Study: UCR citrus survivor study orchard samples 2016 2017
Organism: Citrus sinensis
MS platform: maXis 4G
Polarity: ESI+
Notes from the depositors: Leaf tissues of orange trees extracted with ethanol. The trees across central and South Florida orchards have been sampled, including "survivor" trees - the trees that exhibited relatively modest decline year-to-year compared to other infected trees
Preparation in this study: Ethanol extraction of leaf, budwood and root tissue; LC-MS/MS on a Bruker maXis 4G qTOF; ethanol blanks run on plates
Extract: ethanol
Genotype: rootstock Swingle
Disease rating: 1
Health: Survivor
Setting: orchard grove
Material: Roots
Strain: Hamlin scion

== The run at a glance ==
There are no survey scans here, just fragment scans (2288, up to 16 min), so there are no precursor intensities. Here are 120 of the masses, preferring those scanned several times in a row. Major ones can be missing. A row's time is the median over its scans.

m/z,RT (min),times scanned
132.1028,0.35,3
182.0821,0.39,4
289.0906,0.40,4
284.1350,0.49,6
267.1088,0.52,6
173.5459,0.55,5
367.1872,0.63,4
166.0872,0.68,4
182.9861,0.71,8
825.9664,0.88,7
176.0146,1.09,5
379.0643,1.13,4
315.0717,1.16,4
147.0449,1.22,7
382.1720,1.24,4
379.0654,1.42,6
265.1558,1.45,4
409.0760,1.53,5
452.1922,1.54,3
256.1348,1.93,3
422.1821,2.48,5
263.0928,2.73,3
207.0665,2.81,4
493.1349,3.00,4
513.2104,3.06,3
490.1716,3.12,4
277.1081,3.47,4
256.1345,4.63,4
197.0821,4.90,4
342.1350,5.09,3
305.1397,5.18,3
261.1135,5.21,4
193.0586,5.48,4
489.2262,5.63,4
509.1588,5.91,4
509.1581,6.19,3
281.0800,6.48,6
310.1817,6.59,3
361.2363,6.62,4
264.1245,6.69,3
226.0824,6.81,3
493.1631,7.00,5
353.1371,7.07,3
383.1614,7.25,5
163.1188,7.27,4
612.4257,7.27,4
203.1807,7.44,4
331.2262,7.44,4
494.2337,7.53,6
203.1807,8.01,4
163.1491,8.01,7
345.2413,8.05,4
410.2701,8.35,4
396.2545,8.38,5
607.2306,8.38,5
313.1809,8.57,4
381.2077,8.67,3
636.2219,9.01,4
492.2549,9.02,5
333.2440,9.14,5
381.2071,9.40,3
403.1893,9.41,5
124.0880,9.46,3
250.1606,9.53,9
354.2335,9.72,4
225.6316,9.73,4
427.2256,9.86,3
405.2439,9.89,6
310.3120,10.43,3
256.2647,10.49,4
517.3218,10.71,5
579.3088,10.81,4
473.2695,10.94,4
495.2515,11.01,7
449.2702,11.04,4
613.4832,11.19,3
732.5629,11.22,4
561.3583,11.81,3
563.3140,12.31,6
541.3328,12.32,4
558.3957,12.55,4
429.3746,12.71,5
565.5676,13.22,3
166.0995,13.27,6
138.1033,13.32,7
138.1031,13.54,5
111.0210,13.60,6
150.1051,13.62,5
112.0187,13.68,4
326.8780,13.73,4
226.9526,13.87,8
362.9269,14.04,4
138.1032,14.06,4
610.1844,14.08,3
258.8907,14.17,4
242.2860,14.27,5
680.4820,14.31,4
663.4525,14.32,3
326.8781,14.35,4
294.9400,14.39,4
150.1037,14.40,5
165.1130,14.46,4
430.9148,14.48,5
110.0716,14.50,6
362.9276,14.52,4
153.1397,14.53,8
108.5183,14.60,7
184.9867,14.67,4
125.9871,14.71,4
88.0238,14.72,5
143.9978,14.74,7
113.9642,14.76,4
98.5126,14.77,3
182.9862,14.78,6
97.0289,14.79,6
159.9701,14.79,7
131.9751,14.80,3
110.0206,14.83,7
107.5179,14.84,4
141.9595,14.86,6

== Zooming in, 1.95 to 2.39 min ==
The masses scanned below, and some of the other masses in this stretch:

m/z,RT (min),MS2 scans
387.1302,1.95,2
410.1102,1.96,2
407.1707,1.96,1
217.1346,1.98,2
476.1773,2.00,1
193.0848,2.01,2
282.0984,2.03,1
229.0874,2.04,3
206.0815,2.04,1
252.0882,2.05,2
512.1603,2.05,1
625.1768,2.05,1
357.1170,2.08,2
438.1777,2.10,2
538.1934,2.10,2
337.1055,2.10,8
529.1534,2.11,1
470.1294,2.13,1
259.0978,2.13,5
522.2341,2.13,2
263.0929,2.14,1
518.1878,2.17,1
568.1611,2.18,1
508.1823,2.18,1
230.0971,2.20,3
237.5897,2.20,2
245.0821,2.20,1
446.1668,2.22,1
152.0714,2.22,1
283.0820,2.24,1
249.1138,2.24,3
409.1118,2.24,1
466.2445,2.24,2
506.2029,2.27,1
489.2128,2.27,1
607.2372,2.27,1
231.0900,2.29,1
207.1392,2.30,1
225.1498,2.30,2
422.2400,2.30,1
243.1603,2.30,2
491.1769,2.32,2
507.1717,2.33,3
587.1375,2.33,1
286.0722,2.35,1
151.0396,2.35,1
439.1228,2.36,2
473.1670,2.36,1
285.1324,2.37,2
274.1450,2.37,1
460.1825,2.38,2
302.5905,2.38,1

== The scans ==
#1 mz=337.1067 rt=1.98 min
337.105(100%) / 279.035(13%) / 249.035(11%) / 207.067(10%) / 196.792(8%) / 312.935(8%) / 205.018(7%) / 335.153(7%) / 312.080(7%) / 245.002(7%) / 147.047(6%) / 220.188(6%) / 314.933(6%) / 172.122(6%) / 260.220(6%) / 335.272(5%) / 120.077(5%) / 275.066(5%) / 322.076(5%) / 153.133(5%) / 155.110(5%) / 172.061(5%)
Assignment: Tentative composition C18H18NaO5+. This scan alone may not settle the call.

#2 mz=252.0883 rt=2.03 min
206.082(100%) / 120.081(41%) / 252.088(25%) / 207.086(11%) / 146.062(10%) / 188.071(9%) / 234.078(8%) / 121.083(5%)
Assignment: Likely n-carboxyacetyl-d-phenylalanine, O=C(O)CC(=O)NC(Cc1ccccc1)C(=O)O (C12H13NO5, [M+H]+). Confidence 0.74. Class: Carboxylic acids and derivatives.
Ranked candidates for C12H13NO5 [M+H]+:
n-carboxyacetyl-d-phenylalanine, O=C(O)CC(=O)NC(Cc1ccccc1)C(=O)O 74%
something else 26%
Peak formulas, by exact mass:
252.088 = precursor
206.082 = C11H12NO3+ loss of CH2O2
188.071 = C11H10NO2+ loss of CH2O2 + H2O
120.081 = C8H10N+ phenylalanine immonium

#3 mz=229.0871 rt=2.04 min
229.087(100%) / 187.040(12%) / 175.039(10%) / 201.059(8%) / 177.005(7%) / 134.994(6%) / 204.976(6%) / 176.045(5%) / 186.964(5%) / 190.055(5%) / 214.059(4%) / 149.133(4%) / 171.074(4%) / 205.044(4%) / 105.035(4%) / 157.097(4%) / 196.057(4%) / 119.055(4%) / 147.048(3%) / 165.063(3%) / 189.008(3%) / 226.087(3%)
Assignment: The ion is C14H13O3+. This scan alone may not settle the call.

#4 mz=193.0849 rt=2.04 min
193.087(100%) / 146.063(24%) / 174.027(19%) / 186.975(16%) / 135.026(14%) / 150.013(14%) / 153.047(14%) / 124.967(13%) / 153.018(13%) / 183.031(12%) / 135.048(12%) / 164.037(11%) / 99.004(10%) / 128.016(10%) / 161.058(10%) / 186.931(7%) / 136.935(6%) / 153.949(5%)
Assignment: Tentative composition C11H13O3+. This scan alone may not settle the call. Much of the strong signal is not assigned to this ion.

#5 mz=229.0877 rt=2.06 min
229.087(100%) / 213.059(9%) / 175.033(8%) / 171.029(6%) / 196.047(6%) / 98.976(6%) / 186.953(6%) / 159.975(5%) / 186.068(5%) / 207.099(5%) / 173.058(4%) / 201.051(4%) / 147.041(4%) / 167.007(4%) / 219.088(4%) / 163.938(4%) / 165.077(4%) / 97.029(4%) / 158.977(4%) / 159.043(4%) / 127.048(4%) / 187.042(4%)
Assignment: The ion is C14H13O3+. This scan alone may not settle the call.

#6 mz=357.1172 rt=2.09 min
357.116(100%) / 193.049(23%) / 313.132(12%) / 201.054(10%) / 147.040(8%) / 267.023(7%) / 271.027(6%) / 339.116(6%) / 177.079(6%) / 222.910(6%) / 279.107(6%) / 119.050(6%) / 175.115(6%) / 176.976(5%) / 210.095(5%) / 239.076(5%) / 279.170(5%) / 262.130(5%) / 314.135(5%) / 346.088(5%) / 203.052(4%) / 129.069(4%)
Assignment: Tentative composition C16H21O9+. This scan alone may not settle the call.

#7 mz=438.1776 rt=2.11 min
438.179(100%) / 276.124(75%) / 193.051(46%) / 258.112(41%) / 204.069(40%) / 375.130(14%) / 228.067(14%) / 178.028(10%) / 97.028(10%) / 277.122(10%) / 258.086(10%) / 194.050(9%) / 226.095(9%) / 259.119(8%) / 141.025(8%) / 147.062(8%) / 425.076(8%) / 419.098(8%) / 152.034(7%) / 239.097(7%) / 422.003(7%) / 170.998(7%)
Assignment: Tentative composition C21H28NO9+. Confidence 0.63.
Peak formulas, by exact mass:
438.179 = precursor
277.122 = C19H17O2+
276.124 = C15H18NO4+
259.119 = C12H19O6+
258.112 = C15H16NO3+
152.034 = C7H6NO3+
97.028 = C5H5O2+

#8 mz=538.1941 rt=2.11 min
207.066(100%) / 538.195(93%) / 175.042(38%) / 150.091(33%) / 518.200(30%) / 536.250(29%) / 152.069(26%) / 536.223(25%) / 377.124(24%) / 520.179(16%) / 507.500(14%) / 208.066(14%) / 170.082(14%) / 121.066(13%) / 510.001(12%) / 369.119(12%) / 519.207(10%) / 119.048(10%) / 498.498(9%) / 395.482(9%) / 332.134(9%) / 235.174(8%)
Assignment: C25H32NO12+; most likely C25H31NO12 as [M+H]+. No structure assigned. This scan alone may not settle the call. Confidence 0.87.
Ranked candidates for C25H31NO12 [M+H]+:
COc1cc(C=CC(=O)OCC2OC(OCc3cnc(C)c(O)c3CO)C(O)C(O)C2O)cc(OC)c1O (in silico) 15%
something else 85%
Peak formulas, by exact mass:
538.195 = precursor
520.179 = C25H30NO11+ loss of H2O
377.124 = C19H21O8+
369.119 = C17H21O9+
332.134 = C14H22NO8+
207.066 = C11H11O4+
170.082 = C8H12NO3+
150.091 = C9H12NO+
121.066 = C8H9O+
119.048 = C8H7O+

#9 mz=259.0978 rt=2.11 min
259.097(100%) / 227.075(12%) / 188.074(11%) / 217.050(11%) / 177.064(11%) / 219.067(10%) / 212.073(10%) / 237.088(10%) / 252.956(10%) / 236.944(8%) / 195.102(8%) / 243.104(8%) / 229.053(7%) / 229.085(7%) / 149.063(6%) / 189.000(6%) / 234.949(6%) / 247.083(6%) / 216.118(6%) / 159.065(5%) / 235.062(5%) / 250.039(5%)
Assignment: The ion is C15H15O4+. This scan alone may not settle the call.

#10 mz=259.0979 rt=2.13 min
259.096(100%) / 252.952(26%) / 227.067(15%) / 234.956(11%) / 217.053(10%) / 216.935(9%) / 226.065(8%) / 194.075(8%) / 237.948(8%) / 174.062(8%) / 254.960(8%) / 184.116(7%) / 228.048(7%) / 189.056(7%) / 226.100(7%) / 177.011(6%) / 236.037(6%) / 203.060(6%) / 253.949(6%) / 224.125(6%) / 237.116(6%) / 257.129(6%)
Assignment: The ion is C15H15O4+. This scan alone may not settle the call.

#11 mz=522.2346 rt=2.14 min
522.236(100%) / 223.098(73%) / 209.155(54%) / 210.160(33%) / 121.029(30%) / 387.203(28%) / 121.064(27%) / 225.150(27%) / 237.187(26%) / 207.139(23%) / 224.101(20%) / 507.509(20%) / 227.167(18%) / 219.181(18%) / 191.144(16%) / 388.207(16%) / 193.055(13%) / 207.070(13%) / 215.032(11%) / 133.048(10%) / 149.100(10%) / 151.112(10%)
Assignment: Unknown.

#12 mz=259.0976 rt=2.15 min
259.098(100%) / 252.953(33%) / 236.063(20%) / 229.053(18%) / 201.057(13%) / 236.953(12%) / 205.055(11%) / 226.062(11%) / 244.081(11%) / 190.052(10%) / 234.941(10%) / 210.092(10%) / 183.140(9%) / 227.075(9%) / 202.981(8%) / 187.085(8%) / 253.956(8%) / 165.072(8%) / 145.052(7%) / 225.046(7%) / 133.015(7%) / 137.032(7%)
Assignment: The ion is C15H15O4+. This scan alone may not settle the call. Much of the strong signal is not assigned to this ion.

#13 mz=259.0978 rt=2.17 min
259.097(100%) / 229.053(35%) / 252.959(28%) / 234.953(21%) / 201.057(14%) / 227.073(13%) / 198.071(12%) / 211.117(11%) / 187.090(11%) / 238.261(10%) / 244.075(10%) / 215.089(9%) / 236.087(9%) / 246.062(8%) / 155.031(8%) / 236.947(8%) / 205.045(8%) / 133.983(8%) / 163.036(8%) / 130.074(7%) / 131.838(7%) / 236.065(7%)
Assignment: The ion is C15H15O4+. This scan alone may not settle the call. Much of the strong signal is not assigned to this ion.

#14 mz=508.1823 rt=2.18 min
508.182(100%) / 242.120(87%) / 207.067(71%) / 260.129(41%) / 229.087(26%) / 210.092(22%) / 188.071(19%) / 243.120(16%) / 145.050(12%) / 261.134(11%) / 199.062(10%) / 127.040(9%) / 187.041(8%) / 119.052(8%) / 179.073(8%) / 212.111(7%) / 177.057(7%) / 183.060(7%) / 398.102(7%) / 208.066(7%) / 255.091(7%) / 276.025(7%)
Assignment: C24H30NO11+; most likely C24H29NO11 as [M+H]+. No structure assigned. This scan alone may not settle the call. Confidence 0.86.
Peak formulas, by exact mass:
508.182 = precursor
260.129 = C15H18NO3+
243.120 = C12H19O5+
229.087 = C14H13O3+
212.111 = C7H18NO6+
210.092 = C14H12NO+
188.071 = C11H10NO2+
145.050 = C6H9O4+
127.040 = C6H7O3+

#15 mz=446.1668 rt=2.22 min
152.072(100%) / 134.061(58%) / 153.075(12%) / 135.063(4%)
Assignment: The ion is C19H28NO11+. This scan alone may not settle the call.

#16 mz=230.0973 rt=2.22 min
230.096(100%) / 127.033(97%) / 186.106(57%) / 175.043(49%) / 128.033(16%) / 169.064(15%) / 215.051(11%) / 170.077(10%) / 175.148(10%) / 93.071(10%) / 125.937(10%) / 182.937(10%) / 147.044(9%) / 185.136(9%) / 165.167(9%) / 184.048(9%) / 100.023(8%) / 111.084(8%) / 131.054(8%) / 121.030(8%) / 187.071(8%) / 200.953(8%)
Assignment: The ion is C9H16N3O2S+. Confidence 0.96. Class: Carboxylic acids and derivatives. This scan alone may not settle the call.
Peak formulas, by exact mass:
230.096 = precursor
186.106 = C8H16N3S+ loss of CO2
127.033 = C5H7N2S+
100.023 = C4H6NS+

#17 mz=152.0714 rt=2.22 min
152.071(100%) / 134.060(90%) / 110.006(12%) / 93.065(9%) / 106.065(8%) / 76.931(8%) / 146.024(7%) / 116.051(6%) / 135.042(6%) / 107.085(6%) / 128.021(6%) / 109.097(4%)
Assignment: C8H10NO2+; most likely C8H9NO2 as [M+H]+. No structure assigned. This scan alone may not settle the call. Confidence 0.81.
Ranked candidates for C8H9NO2 [M+H]+:
2-Amino-3-methylbenzoic acid, Cc1cccc(C(=O)O)c1N 7%
N-Methylanthranilic Acid, CNc1ccccc1C(=O)O 3%
something else 90%
Peak formulas, by exact mass:
152.071 = precursor
134.060 = C8H8NO+ loss of H2O
106.065 = C7H8N+ loss of CH2O2

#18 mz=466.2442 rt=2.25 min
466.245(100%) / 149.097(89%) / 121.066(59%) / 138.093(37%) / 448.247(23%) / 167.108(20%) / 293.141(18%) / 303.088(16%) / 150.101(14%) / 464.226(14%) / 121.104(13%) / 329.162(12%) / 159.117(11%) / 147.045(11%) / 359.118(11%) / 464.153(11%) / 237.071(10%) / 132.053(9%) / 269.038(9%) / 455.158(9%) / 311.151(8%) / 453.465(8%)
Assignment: The ion is C24H36NO8+. This scan alone may not settle the call.

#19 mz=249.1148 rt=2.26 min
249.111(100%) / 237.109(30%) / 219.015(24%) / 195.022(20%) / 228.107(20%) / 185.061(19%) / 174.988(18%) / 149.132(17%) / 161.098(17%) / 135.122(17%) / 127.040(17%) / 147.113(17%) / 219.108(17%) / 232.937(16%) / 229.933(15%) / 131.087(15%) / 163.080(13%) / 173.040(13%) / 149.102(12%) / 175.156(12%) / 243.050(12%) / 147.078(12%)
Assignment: No annotation.

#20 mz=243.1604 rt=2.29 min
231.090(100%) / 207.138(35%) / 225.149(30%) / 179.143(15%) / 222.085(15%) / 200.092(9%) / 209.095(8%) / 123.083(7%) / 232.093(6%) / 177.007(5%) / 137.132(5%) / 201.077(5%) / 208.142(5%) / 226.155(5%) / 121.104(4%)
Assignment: C13H23O4+; most likely C13H22O4 as [M+H]+. No structure assigned. Much of the strong signal is not assigned to this ion.

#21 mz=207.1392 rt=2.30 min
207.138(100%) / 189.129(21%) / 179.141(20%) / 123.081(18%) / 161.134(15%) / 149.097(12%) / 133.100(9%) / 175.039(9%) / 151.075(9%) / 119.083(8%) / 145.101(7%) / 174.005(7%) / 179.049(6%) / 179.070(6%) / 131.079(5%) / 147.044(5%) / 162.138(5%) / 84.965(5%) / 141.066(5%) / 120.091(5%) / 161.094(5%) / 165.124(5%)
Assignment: Tentative composition C13H19O2+. May be an in-source fragment.

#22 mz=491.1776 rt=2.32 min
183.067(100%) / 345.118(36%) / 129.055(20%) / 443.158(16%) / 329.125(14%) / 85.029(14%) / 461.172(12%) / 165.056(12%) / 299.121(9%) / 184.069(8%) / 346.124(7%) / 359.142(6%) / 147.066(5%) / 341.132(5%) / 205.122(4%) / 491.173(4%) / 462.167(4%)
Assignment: The ion is C21H31O13+. Confidence 1.00. Class: Organooxygen compounds.
Peak formulas, by exact mass:
491.173 = precursor
443.158 = C20H27O11+ loss of CH4O2
345.118 = C15H21O9+
329.125 = C15H21O8+
205.122 = C13H17O2+
165.056 = C9H9O3+
147.066 = C6H11O4+
129.055 = C6H9O3+
85.029 = C4H5O2+

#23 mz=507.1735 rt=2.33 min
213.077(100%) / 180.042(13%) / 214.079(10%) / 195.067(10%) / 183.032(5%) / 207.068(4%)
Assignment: C21H31O14+; most likely C21H30O14 as [M+H]+. No structure assigned. Confidence 0.86. Class: Organooxygen compounds.
Peak formulas, by exact mass:
213.077 = C10H13O5+
195.067 = C10H11O4+

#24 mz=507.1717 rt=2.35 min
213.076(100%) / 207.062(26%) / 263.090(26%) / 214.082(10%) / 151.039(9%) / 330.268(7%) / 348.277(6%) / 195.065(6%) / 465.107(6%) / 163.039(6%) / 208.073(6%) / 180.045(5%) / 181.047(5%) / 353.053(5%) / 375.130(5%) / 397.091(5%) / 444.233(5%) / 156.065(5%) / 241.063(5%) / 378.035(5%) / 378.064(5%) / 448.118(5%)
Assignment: Tentative composition C21H31O14+. This scan alone may not settle the call. Confidence 0.80.
Peak formulas, by exact mass:
375.130 = C16H23O10+
263.090 = C14H15O5+
213.076 = C10H13O5+
195.065 = C10H11O4+
163.039 = C9H7O3+
151.039 = C8H7O3+

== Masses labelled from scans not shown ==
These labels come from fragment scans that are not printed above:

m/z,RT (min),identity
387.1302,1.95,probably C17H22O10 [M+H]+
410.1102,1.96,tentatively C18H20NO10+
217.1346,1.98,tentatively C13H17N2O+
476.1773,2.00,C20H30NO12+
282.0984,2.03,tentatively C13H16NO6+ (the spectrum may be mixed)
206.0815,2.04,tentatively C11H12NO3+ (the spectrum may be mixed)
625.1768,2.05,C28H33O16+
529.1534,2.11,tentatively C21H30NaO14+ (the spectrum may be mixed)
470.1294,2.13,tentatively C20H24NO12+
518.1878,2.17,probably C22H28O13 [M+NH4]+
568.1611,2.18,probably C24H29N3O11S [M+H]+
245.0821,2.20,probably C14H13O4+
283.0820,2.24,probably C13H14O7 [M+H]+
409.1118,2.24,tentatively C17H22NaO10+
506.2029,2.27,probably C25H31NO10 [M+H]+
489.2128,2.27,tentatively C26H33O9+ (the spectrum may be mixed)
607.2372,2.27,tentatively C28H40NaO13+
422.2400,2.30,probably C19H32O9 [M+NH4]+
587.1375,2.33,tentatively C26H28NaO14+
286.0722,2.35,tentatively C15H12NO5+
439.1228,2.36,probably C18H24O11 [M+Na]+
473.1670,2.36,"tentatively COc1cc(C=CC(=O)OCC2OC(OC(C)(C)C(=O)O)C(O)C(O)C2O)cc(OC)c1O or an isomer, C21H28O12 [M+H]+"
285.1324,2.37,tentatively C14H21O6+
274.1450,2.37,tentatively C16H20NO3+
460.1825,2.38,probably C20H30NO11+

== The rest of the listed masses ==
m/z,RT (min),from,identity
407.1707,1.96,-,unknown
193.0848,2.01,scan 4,tentatively C11H13O3+ (the spectrum may be mixed)
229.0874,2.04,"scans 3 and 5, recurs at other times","probably C14H13O3+ (perhaps background, or a peak's tail)"
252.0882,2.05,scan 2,"likely n-carboxyacetyl-d-phenylalanine, C12H13NO5 [M+H]+"
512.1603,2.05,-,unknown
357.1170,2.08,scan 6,tentatively C16H21O9+
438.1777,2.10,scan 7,tentatively C21H28NO9+
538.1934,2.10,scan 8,probably C25H31NO12 [M+H]+
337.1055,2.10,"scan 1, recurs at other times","tentatively C18H18NaO5+ (perhaps background, or a peak's tail)"
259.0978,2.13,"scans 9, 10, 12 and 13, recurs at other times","probably C15H15O4+ (perhaps background, or a peak's tail)"
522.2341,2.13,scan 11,unknown
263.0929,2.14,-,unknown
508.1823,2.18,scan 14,probably C24H29NO11 [M+H]+
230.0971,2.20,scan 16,probably C9H16N3O2S+
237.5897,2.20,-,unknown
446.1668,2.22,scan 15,probably C19H28NO11+
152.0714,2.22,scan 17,probably C8H9NO2 [M+H]+
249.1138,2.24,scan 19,unknown
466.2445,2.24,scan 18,probably C24H36NO8+
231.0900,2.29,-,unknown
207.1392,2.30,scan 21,tentatively C13H19O2+
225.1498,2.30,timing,probably [M+H-H2O]+ of the molecule that gives 243.1603 (C13H22O4)
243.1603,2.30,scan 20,probably C13H22O4 [M+H]+ (the spectrum may be mixed)
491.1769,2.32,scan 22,C21H31O13+
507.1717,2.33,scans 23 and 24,probably C21H30O14 [M+H]+
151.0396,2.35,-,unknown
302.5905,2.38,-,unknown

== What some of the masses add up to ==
- At 2.30 min, 2 masses probably come from one molecule, C13H22O4: 243.1603 [M+H]+ and 225.1498 [M+H-H2O]+.